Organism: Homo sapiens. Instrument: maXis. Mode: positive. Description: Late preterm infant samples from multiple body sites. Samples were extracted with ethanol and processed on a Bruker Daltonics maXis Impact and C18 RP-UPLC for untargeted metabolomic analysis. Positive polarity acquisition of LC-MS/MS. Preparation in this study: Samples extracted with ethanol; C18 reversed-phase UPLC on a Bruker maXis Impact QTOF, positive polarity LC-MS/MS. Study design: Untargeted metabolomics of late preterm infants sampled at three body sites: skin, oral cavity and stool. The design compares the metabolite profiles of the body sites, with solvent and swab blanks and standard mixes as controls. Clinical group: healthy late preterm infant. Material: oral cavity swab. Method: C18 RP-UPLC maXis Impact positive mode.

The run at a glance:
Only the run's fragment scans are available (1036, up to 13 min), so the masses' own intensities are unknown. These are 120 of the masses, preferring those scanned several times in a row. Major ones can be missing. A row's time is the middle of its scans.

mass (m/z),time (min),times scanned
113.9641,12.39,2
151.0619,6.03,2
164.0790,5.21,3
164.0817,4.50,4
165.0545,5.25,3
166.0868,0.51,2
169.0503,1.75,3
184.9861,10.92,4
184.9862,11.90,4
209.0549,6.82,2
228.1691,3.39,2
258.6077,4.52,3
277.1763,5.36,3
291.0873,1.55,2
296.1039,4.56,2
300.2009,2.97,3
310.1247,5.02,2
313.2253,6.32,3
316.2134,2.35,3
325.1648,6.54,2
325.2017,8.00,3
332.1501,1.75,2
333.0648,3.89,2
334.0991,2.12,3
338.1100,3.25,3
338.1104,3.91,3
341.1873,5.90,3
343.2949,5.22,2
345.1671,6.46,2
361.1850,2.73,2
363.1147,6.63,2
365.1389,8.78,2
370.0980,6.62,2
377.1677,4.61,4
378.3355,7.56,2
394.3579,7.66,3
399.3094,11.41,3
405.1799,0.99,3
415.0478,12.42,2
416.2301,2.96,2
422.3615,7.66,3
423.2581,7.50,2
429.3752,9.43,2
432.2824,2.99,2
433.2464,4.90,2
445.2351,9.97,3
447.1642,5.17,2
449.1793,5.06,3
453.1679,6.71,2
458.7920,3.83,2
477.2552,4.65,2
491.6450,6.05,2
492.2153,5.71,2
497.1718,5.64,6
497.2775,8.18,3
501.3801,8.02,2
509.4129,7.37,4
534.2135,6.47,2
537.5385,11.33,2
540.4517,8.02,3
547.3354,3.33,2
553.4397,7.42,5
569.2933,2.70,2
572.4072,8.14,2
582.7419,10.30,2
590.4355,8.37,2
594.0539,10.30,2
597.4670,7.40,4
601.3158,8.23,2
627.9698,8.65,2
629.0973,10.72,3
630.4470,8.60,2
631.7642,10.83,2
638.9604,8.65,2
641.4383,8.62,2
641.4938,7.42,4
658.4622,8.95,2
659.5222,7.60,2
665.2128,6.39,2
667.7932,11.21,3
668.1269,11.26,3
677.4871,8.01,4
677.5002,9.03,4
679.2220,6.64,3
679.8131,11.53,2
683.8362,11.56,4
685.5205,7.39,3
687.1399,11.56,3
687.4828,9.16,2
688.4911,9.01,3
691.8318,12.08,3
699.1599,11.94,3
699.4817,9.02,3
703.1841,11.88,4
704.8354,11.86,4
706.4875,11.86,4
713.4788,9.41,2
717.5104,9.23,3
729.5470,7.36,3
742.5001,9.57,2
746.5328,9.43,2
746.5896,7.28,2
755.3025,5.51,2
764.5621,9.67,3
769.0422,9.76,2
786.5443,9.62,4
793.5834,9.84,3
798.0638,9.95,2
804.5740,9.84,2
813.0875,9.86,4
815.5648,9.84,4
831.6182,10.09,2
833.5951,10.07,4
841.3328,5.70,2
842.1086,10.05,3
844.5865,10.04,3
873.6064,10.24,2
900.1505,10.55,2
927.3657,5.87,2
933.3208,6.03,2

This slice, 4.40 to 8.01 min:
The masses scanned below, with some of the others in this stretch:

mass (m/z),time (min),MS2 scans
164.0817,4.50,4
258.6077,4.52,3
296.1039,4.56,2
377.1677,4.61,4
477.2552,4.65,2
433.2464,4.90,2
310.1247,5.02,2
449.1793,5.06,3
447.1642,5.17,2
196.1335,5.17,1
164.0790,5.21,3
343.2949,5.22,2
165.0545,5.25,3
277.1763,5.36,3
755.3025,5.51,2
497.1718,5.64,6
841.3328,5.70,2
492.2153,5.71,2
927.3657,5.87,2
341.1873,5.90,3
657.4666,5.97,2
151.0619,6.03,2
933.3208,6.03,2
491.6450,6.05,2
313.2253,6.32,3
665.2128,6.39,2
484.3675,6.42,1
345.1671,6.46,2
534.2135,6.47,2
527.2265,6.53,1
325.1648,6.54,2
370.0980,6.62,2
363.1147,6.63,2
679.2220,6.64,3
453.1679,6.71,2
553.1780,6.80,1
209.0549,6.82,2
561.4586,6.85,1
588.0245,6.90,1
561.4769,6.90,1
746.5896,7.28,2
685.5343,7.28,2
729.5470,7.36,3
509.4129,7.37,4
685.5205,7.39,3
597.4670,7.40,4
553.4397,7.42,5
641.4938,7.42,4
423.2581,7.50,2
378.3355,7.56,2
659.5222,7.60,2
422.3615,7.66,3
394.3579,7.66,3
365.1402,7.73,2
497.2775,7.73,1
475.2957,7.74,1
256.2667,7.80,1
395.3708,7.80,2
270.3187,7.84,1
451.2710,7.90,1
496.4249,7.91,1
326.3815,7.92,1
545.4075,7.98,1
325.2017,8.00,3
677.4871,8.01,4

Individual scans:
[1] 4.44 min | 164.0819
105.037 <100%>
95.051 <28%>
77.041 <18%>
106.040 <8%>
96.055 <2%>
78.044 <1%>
Best ion formula, uncertain: C8H10N3O+. Much of the strong signal is not assigned to this ion.

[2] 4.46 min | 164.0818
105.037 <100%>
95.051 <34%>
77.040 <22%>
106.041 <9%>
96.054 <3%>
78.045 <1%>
Best ion formula, uncertain: C8H10N3O+. Much of the strong signal is not assigned to this ion.

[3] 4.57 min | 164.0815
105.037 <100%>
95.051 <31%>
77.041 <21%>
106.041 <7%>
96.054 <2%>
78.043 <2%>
Best ion formula, uncertain: C8H10N3O+. Much of the strong signal is not assigned to this ion.

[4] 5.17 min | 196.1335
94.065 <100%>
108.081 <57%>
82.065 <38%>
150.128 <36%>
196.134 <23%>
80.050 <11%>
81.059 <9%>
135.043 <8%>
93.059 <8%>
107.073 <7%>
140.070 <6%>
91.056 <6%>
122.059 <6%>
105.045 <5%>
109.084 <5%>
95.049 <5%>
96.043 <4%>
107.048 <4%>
The ion is C11H18NO2+. Estimated probability 0.99.
Peak assignments: 80.050: C5H6N+ (C6H12O2 lost); 82.065: C5H8N+ (C6H10O2 lost); 91.056: C7H7+ (C4H11NO2 lost); 94.065: C6H8N+ (C5H10O2 lost); 95.049: C6H7O+ (C5H11NO lost); 96.043: C5H6NO+ (C6H12O lost); 107.048: C7H7O+ (C4H11NO lost); 108.081: C7H10N+ (C4H8O2 lost); 140.070: C7H10NO2+ (C4H8 lost); 150.128: C10H16N+ (CH2O2 lost); 196.134: C11H18NO2+ (precursor)

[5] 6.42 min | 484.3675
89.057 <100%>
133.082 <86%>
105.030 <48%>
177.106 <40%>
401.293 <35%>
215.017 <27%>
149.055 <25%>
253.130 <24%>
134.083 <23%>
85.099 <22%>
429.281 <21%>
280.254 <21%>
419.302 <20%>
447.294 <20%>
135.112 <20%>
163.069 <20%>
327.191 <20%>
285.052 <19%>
Fragments with one fitting formula: 135.112 C5H15N2O2+. No confident formula. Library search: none.

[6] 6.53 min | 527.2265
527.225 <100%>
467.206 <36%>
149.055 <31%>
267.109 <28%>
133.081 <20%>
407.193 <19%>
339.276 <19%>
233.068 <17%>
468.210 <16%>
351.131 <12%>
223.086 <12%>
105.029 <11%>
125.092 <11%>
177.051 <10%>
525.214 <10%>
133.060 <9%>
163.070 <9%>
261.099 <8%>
Neutral losses: C2H4O2 to 467.206. No confident formula. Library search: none.

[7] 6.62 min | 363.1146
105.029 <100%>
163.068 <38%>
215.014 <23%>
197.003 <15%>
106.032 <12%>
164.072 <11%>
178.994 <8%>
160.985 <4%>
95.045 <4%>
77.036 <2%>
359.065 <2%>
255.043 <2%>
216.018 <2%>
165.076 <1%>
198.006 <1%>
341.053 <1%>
Formula candidates: C14H24N2O5PS+ 0.11. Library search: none.

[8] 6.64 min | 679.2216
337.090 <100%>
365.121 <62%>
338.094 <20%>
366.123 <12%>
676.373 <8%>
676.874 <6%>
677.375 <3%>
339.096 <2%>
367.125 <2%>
Formula candidates: C27H39N2O18+ 0.18. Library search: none.

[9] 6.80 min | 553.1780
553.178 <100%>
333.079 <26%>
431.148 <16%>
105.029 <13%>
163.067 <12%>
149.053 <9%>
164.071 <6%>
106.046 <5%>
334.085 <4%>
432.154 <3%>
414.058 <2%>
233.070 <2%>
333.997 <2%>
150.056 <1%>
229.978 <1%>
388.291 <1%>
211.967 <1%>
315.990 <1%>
Formula candidates: C24H33N4O7S2+ 0.27. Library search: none.

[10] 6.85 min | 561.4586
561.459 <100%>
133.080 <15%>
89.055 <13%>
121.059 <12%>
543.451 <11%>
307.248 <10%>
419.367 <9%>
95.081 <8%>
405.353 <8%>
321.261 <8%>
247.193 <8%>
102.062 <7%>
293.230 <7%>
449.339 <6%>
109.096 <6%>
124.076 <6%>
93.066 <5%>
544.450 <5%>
Neutral losses: H2O to 543.451. No confident formula. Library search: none.

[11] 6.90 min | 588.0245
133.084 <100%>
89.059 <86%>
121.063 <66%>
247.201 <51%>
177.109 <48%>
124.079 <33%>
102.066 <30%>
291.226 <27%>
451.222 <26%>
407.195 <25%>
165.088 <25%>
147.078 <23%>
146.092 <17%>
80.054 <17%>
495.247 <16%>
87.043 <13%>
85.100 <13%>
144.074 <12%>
Fragments with one fitting formula: 89.059 C4H9O2+. Possible markers: 89.059 (polyethylene glycol unit). No confident formula. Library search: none.

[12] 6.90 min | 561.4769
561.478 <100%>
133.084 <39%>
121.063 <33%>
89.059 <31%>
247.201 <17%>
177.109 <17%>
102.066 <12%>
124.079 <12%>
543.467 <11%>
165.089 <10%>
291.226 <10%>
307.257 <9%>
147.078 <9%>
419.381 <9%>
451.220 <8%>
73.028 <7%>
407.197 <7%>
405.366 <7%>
Neutral losses: H2O to 543.467. Fragments with one fitting formula: 89.059 C4H9O2+, 73.028 C3H5O2+. Possible markers: 89.059 (polyethylene glycol unit). No confident formula. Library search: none.

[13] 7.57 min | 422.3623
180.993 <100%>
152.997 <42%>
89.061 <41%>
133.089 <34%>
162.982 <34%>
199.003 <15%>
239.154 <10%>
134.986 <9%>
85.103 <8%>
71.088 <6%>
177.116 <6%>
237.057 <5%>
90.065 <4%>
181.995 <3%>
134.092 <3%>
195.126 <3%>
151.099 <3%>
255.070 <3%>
Fragments with one fitting formula: 89.061 C4H9O2+, 85.103 C6H13+, 71.088 C5H11+. Possible markers: 89.061 (polyethylene glycol unit). No confident formula. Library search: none.

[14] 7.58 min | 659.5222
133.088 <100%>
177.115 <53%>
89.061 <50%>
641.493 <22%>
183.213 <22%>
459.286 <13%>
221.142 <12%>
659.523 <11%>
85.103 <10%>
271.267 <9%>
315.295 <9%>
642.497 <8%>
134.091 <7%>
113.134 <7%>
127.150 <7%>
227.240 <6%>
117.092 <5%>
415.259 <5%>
Best ion formula, uncertain: C39H72NaO6+.
Peak assignments: 85.103: C6H13+; 113.134: C8H17+; 117.092: C6H13O2+; 127.150: C9H19+; 183.213: C13H27+; 221.142: C10H21O5+; 227.240: C15H31O+; 271.267: C17H35O2+; 315.295: C19H39O3+; 659.523: C39H72NaO6+ (precursor)

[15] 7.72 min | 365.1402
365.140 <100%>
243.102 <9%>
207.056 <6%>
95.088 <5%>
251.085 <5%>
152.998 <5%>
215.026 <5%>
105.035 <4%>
Tentatively Di(propylene glycol) dibenzoate, CC(COCC(C)OC(=O)c1ccccc1)OC(=O)c1ccccc1 or a related isomer (C20H22O5, [M+Na]+). This scan alone may not settle the call. Estimated probability 0.56.
Peak assignments: 95.088: C7H11+; 105.035: C7H5O+; 365.140: C20H22NaO5+ (precursor)
Chance of each structure for C20H22O5 [M+Na]+: Di(propylene glycol) dibenzoate, CC(COCC(C)OC(=O)c1ccccc1)OC(=O)c1ccccc1: 0.10; 3-(3-benzoyloxypropoxy)propyl benzoate, O=C(OCCCOCCCOC(=O)c1ccccc1)c1ccccc1: 0.05; 2-(2-benzoyloxypropoxy)propyl benzoate, CC(COC(=O)c1ccccc1)OCC(C)OC(=O)c1ccccc1: 0.04; [2-(benzoyloxymethyl)-2-(hydroxymethyl)butyl] benzoate, CCC(CO)(COC(=O)c1ccccc1)COC(=O)c1ccccc1: 0.03; something else: 0.78

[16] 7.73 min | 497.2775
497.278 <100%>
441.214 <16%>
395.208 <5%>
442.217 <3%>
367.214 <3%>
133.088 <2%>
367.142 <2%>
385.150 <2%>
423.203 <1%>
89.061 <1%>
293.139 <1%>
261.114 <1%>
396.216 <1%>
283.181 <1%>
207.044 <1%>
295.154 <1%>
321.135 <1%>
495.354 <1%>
Best ion formula, uncertain: C24H42NaO9+. This scan alone may not settle the call. Estimated probability 0.65.
Peak assignments: 89.061: C4H9O2+; 133.088: C6H13O3+; 293.139: C14H22NaO5+; 367.142: C16H24NaO8+ (C8H18O lost); 385.150: C16H26NaO9+ (C8H16 lost); 423.203: C20H32NaO8+ (C4H10O lost); 441.214: C20H34NaO9+ (C4H8 lost); 497.278: C24H42NaO9+ (precursor)

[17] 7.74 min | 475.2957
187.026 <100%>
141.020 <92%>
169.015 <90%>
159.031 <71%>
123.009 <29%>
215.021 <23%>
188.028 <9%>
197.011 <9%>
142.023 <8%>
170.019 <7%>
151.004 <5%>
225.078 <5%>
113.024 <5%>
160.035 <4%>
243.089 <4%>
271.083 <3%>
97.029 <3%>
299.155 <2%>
Likely formula C24H42O9 ([M+H]+, ion C24H43O9+). This scan alone may not settle the call. Estimated probability 0.78.
Peak assignments: 113.024: C5H5O3+; 141.020: C6H5O4+; 159.031: C6H7O5+; 169.015: C7H5O5+; 187.026: C7H7O6+; 197.011: C8H5O6+; 215.021: C8H7O7+; 225.078: C11H13O5+

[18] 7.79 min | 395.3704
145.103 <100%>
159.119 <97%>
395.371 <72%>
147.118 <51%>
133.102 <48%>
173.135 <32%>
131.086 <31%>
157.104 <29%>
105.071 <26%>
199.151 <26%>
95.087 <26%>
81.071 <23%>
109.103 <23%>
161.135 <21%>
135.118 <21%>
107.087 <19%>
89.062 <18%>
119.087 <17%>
Likely formula C29H50O2 ([M+H-2H2O]+, ion C29H47+). Estimated probability 0.90.
Peak assignments: 81.071: C6H9+; 95.087: C7H11+; 105.071: C8H9+; 107.087: C8H11+; 109.103: C8H13+; 119.087: C9H11+; 131.086: C10H11+; 133.102: C10H13+; 135.118: C10H15+; 145.103: C11H13+; 147.118: C11H15+; 157.104: C12H13+; 159.119: C12H15+; 161.135: C12H17+; 173.135: C13H17+; 199.151: C15H19+ (C14H28 lost); 395.371: C29H47+ (precursor)

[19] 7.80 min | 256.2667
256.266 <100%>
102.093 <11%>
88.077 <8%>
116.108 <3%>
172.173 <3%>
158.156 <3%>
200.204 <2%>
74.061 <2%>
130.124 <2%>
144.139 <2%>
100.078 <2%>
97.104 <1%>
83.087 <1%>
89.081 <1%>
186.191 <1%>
Tentatively Palmitamide, CCCCCCCCCCCCCCCC(N)=O or a related isomer (C16H33NO, [M+H]+). This scan alone may not settle the call. Estimated probability 0.52.
Peak assignments: 74.061: C3H8NO+ (C13H26 lost); 83.087: C6H11+ (C10H23NO lost); 88.077: C4H10NO+ (C12H24 lost); 97.104: C7H13+ (C9H21NO lost); 100.078: C5H10NO+ (C11H24 lost); 102.093: C5H12NO+ (C11H22 lost); 116.108: C6H14NO+ (C10H20 lost); 130.124: C7H16NO+ (C9H18 lost); 144.139: C8H18NO+ (C8H16 lost); 158.156: C9H20NO+ (C7H14 lost); 200.204: C12H26NO+ (C4H8 lost); 256.266: C16H34NO+ (precursor)
Chance of each structure for C16H33NO [M+H]+: Palmitamide, CCCCCCCCCCCCCCCC(N)=O: 0.29; something else: 0.71

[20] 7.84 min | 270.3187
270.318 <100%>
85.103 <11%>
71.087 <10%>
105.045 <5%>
The ion is C18H40N+. This scan alone may not settle the call. Estimated probability 0.95.
Peak assignments: 71.087: C5H11+ (C13H29N lost); 85.103: C6H13+ (C12H27N lost); 270.318: C18H40N+ (precursor)

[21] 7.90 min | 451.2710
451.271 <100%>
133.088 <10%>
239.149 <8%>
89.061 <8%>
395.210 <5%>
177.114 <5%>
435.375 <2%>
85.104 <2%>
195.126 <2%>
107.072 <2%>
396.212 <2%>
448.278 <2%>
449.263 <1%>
Neutral losses: C4H8 to 395.210. Fragments with one fitting formula: 89.061 C4H9O2+. Possible markers: 89.061 (polyethylene glycol unit). Formula candidates: C25H39O7+ 0.27. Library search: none.

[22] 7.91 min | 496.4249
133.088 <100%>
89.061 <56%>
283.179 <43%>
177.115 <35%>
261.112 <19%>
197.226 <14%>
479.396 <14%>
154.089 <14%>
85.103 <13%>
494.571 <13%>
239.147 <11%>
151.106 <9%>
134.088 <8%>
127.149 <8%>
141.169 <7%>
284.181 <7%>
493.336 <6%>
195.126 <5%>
Likely formula C26H54O7 ([M+NH4]+, ion C26H58NO7+). This scan alone may not settle the call. Estimated probability 0.85.
Peak assignments: 85.103: C6H13+; 127.149: C9H19+; 154.089: C8H12NO2+; 195.126: C8H19O5+; 197.226: C14H29+; 283.179: C12H27O7+; 479.396: C26H55O7+ (NH3 lost)
Chance of each structure for C26H54O7 [M+NH4]+: 3,6,9,12,15,18-Hexaoxadotriacontan-1-ol, CCCCCCCCCCCCCCOCCOCCOCCOCCOCCOCCO: 0.28; CCCCCCCCCCCCC(C)OCCOCCOCCOCCOCCOCCO (in silico): 0.05; something else: 0.67

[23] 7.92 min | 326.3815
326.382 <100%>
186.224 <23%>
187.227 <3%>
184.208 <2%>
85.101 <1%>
Tentatively Didecyl-dimethylammonium, CCCCCCCCCC[N+](C)(C)CCCCCCCCCC or a related isomer (C22H48N, [M]+). This scan alone may not settle the call. Estimated probability 0.66.
Peak assignments: 184.208: C12H26N+ (C10H22 lost); 186.224: C12H28N+ (C10H20 lost); 326.382: C22H48N+ (precursor)

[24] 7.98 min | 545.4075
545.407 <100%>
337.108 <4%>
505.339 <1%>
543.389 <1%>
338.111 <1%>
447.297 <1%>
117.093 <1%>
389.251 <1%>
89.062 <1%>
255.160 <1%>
Best ion formula, uncertain: C28H58NaO8+. This ion alone may not settle the call.

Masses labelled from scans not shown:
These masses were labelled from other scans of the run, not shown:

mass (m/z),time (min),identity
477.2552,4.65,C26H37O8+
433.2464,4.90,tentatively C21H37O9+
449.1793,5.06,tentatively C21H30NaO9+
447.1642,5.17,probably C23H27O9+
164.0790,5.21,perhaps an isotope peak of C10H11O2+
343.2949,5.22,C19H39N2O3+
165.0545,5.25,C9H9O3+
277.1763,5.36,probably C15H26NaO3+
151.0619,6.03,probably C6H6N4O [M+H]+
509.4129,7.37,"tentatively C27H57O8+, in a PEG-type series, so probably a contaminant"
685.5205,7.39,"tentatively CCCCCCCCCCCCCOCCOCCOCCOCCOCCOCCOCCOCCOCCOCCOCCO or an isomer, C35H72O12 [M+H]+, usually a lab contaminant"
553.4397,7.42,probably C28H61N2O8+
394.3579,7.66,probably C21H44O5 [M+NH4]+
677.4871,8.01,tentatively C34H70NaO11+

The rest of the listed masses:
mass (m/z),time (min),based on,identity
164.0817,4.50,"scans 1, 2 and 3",tentatively C8H10N3O+ (the spectrum may be mixed)
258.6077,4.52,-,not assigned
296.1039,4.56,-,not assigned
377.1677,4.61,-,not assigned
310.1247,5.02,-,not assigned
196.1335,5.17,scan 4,C11H18NO2+
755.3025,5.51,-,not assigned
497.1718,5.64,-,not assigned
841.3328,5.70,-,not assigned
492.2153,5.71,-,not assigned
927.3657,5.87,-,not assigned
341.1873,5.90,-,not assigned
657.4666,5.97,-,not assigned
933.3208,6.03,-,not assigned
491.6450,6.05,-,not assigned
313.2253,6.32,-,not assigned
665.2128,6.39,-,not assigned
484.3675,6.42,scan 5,not assigned
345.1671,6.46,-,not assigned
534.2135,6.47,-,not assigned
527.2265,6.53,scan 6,not assigned
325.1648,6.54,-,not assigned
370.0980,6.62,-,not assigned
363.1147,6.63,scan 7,not assigned
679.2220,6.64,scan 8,not assigned
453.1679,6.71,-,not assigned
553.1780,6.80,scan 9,not assigned
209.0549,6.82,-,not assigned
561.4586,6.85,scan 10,not assigned
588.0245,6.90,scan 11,not assigned
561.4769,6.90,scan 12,not assigned
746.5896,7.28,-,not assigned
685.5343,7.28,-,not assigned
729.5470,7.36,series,"likely a PEG-type polymer or detergent, in a series 44.026 Da apart in neutral mass"
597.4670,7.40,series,"likely a PEG-type polymer or detergent, in a series 44.026 Da apart in neutral mass"
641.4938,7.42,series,"likely a PEG-type polymer or detergent, in a series 44.026 Da apart in neutral mass"
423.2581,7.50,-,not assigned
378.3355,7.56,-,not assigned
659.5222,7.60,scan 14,tentatively C39H72NaO6+
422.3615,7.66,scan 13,not assigned
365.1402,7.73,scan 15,"tentatively Di(propylene glycol) dibenzoate or an isomer, C20H22O5 [M+Na]+, usually a lab contaminant"
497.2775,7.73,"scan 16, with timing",probably [M+Na]+ of the molecule that gives 475.2957 (C24H42O9)
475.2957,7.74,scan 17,probably C24H42O9 [M+H]+
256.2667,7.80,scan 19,"tentatively Palmitamide or an isomer, C16H33NO [M+H]+, usually a lab contaminant"
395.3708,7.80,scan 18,probably C29H50O2 [M+H-2H2O]+
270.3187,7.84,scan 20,probably C18H40N+
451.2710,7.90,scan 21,not assigned
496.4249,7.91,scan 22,probably C26H54O7 [M+NH4]+
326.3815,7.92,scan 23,"tentatively Didecyl-dimethylammonium or an isomer, C22H48N [M]+, usually a lab contaminant"
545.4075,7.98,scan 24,tentatively C28H58NaO8+
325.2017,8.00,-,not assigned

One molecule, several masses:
- At 7.74 min, 2 masses probably come from one molecule, C24H42O9: 475.2957 [M+H]+ and 497.2775 [M+Na]+.